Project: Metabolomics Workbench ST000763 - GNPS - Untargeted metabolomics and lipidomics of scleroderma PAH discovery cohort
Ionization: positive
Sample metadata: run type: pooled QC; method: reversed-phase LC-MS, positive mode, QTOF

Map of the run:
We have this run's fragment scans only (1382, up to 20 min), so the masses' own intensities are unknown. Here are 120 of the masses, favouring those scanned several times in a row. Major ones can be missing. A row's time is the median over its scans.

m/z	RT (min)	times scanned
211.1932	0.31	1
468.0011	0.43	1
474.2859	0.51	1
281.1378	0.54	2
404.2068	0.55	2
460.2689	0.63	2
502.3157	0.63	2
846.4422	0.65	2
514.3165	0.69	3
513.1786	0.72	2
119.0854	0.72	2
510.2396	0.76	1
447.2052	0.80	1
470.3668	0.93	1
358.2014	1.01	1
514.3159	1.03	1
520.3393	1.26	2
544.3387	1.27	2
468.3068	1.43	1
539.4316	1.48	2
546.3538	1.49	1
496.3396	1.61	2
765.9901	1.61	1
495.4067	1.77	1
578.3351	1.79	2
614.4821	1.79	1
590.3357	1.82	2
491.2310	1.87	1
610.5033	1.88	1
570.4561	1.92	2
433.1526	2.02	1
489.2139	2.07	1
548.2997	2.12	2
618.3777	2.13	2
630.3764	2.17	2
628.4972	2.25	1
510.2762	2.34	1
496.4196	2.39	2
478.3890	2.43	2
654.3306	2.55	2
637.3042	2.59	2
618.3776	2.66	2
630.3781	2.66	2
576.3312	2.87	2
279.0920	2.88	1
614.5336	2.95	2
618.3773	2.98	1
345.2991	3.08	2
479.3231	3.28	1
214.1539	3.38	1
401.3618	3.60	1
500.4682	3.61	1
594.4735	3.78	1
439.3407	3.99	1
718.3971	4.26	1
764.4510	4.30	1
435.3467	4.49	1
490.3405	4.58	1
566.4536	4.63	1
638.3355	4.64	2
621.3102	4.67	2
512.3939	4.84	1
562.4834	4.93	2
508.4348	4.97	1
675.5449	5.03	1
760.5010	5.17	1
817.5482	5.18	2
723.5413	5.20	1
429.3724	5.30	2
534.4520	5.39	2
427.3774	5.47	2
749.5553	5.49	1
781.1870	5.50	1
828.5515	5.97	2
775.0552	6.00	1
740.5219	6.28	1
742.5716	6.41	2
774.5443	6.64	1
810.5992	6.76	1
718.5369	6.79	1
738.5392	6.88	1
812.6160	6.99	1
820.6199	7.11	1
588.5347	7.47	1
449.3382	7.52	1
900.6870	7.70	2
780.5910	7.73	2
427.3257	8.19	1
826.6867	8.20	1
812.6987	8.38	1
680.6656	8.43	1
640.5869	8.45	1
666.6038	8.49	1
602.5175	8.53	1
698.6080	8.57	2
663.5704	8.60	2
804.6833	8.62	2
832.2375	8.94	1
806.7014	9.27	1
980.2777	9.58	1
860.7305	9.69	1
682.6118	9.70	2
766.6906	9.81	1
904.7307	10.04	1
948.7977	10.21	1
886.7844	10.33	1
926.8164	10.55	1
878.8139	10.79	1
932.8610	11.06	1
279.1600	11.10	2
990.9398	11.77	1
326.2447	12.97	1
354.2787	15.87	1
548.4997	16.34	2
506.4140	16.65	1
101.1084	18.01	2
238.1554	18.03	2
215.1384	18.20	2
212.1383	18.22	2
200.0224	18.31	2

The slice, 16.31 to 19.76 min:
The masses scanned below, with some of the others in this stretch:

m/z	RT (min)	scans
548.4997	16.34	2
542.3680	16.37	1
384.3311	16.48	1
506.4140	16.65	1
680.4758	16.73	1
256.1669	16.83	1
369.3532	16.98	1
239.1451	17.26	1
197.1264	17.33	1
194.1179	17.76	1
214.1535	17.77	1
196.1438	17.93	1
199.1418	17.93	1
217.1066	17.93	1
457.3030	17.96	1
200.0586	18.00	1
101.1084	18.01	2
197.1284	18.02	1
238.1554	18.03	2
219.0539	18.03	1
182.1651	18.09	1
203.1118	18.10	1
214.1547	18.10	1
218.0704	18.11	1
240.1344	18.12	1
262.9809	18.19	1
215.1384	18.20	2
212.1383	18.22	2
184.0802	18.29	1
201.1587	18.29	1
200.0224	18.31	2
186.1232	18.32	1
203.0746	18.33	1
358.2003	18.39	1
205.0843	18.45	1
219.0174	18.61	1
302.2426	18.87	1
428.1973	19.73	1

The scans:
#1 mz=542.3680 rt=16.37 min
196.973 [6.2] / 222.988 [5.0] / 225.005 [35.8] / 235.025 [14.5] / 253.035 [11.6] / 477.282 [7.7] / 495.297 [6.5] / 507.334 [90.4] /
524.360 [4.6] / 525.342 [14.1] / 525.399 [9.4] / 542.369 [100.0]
Precursor loses NH3 to 525.342, H2O + NH3 to 507.334. No formula scored well. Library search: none.

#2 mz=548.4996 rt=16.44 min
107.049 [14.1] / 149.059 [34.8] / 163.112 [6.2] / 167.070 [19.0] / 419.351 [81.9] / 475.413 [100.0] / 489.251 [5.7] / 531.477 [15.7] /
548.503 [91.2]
Likely Irganox 1076, CCCCCCCCCCCCCCCCCCOC(=O)CCc1cc(C(C)(C)C)c(O)c(C(C)(C)C)c1 or a close isomer (C35H62O3, [M+NH4]+). Estimated probability 0.87. Likely class: Fatty Acyls.
Ranked candidates for C35H62O3 [M+NH4]+: Irganox 1076, CCCCCCCCCCCCCCCCCCOC(=O)CCc1cc(C(C)(C)C)c(O)c(C(C)(C)C)c1, p=43%; octadecyl 3-(2,3-ditert-butyl-4-hydroxyphenyl)propanoate, CCCCCCCCCCCCCCCCCCOC(=O)CCc1ccc(O)c(C(C)(C)C)c1C(C)(C)C, p=3%; something else, p=54%
Peak assignments: 107.049 C7H7O+; 163.112 C11H15O+; 167.070 C9H11O3+; 419.351 C27H47O3+ loss of C8H19N; 475.413 C31H55O3+ loss of C4H11N; 531.477 C35H63O3+ loss of NH3; 548.503 C35H66NO3+ (precursor)

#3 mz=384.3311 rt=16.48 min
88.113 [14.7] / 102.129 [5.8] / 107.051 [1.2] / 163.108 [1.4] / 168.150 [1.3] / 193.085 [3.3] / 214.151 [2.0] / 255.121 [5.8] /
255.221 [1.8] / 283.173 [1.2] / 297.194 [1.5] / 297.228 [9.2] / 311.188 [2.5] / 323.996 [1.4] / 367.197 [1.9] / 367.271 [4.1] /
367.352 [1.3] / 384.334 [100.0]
Fragments with one fitting formula: 163.108 C6H15N2O3+. No formula scored well. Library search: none.

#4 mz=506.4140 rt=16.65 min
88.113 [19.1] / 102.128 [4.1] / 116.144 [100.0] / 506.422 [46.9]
Fragments with one fitting formula: 116.144 C7H18N+, 88.113 C5H14N+. No formula scored well. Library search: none.

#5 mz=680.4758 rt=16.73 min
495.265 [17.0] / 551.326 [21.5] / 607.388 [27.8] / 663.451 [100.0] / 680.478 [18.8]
[M+NH4]+ of C42H63O4P, probably Tris(2,4-di-tert-butylphenyl)phosphate, CC(C)(C)c1ccc(OP(=O)(Oc2ccc(C(C)(C)C)cc2C(C)(C)C)Oc2ccc(C(C)(C)C)cc2C(C)(C)C)c(C(C)(C)C)c1. Estimated probability 0.73. Likely class: Organic phosphoric acids and derivatives.
Ranked candidates for C42H63O4P [M+NH4]+: Tris(2,4-di-tert-butylphenyl)phosphate, CC(C)(C)c1ccc(OP(=O)(Oc2ccc(C(C)(C)C)cc2C(C)(C)C)Oc2ccc(C(C)(C)C)cc2C(C)(C)C)c(C(C)(C)C)c1, p=73%; tris(3,5-ditert-butylphenyl) phosphate, CC(C)(C)c1cc(OP(=O)(Oc2cc(C(C)(C)C)cc(C(C)(C)C)c2)Oc2cc(C(C)(C)C)cc(C(C)(C)C)c2)cc(C(C)(C)C)c1, p=4%; something else, p=23%
Peak assignments: 495.265 C30H40O4P+ loss of C12H27N; 551.326 C34H48O4P+ loss of C8H19N; 663.451 C42H64O4P+ loss of NH3; 680.478 C42H67NO4P+ (precursor)

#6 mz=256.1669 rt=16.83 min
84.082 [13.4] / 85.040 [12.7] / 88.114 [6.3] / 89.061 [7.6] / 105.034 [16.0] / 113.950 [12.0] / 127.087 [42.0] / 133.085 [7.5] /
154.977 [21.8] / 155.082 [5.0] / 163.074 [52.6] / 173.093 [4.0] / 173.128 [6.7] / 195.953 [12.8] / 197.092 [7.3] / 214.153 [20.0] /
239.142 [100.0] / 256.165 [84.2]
Fragments with one fitting formula: 89.061 C4H9O2+, 85.040 C3H5N2O+. No formula scored well. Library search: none.

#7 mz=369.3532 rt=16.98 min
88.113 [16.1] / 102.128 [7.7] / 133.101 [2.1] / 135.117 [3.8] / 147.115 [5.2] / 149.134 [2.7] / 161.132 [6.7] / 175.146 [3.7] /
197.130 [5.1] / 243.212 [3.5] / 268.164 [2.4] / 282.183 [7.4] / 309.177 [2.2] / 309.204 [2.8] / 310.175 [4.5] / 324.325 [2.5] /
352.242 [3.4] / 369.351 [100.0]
Best ion formula, uncertain: C27H45+. A better scan would help confirm this.

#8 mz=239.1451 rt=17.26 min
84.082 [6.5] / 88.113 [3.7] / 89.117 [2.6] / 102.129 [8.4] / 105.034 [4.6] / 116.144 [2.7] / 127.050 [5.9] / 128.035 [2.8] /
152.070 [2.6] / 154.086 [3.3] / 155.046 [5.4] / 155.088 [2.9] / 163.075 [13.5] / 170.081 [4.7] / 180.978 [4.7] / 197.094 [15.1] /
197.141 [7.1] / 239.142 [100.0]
No formula scored well. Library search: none.

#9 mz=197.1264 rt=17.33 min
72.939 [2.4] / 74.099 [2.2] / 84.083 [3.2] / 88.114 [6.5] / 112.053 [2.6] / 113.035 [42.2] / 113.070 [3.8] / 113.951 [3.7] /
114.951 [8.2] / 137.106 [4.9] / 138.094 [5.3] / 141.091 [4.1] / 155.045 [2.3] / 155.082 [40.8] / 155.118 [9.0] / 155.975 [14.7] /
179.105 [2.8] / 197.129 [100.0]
Ion C10H17N2O2+, likely [M+H]+ of C10H16N2O2; structure open. Estimated probability 0.85.
Peak assignments: 113.035 C4H5N2O2+ loss of C6H12; 141.091 C8H13O2+ loss of C2H4N2; 155.082 C7H11N2O2+ loss of C3H6; 155.118 C8H15N2O+ loss of C2H2O; 197.129 C10H17N2O2+ (precursor)

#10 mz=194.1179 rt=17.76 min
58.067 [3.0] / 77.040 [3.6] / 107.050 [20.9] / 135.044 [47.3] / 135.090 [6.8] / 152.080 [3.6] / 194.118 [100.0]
Ion formula C11H16NO2+; adduct and structure open. A better scan would help confirm this. Estimated probability 0.96.
Peak assignments: 107.050 C7H7O+ loss of C4H9NO; 135.044 C8H7O2+ loss of C3H9N; 194.118 C11H16NO2+ (precursor)

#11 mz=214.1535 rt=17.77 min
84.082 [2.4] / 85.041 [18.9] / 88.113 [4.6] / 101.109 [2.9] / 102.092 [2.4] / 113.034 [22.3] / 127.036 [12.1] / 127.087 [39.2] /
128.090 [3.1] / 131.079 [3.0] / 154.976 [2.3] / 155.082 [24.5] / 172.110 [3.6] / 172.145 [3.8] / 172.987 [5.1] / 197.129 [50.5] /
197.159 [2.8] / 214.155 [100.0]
Best ion formula, uncertain: C10H20N3O2+. Estimated probability 0.74.
Peak assignments: 84.082 C5H10N+ loss of C5H10N2O2; 88.113 C5H14N+ loss of C5H6N2O2; 102.092 C5H12NO+ loss of C5H8N2O; 113.034 C4H5N2O2+ loss of C6H15N; 127.087 C6H11N2O+ loss of C4H9NO; 155.082 C7H11N2O2+ loss of C3H9N; 172.145 C8H18N3O+ loss of C2H2O; 197.129 C10H17N2O2+ loss of NH3; 214.155 C10H20N3O2+ (precursor)

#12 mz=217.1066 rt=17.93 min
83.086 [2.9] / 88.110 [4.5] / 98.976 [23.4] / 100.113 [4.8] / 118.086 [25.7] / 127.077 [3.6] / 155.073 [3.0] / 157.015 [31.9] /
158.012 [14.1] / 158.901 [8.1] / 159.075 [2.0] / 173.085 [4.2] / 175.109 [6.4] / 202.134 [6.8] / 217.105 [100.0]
Fragments with one fitting formula: 83.086 C6H11+. No formula scored well. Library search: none.

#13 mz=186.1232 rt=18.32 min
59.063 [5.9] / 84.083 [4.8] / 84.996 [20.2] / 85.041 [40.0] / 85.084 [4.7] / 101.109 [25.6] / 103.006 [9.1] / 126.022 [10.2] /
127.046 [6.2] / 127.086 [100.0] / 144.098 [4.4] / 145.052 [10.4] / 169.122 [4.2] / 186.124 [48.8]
Best ion formula, uncertain: C8H16N3O2+. This spectrum alone may not be enough to confirm it.

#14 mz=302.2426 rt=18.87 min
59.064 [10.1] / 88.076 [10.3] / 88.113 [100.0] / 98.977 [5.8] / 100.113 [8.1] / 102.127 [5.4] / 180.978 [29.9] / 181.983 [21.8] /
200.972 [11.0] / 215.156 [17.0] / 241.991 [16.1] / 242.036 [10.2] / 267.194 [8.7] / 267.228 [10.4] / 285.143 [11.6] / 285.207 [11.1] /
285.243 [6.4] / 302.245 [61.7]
Fragments with one fitting formula: 102.127 C6H16N+, 100.113 C6H14N+, 88.113 C5H14N+, 88.076 C4H10NO+. No formula scored well. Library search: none.

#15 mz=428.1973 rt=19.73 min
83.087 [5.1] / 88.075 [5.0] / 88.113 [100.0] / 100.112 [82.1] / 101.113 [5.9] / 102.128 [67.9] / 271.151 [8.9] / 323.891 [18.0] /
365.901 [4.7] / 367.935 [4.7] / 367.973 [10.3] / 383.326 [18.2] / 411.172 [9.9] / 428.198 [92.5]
Fragments with one fitting formula: 102.128 C6H16N+, 100.112 C6H14N+, 88.113 C5H14N+. Ranked ion formulas (unconfirmed): C23H30N3O3S+ 0.28; C23H27FN3O4+ 0.18. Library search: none.

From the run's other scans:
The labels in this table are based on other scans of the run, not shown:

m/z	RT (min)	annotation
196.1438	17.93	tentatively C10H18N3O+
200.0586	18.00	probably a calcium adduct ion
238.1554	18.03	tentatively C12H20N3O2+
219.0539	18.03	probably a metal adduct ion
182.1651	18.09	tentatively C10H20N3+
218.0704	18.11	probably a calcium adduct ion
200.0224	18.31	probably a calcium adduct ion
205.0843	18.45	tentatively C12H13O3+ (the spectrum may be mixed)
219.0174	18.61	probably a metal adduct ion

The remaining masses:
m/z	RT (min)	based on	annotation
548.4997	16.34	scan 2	likely Irganox 1076 or an isomer, C35H62O3 [M+NH4]+, usually a lab contaminant
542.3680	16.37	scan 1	unknown
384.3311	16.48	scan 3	unknown
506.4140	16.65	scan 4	unknown
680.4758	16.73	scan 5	likely Tris(2,4-di-tert-butylphenyl)phosphate, C42H63O4P [M+NH4]+, usually a lab contaminant
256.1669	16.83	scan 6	unknown
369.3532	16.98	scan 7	tentatively C27H45+
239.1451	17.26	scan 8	unknown
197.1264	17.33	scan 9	probably C10H16N2O2 [M+H]+
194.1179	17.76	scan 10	probably C11H16NO2+
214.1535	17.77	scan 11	tentatively C10H20N3O2+
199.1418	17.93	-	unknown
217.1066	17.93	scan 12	unknown
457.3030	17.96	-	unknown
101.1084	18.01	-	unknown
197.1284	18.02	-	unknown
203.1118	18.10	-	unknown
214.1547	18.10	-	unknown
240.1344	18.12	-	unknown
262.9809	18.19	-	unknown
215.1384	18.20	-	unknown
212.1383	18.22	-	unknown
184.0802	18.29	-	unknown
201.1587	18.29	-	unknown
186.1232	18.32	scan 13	tentatively C8H16N3O2+
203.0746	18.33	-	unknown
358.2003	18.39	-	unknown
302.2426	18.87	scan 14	unknown
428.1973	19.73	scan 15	unknown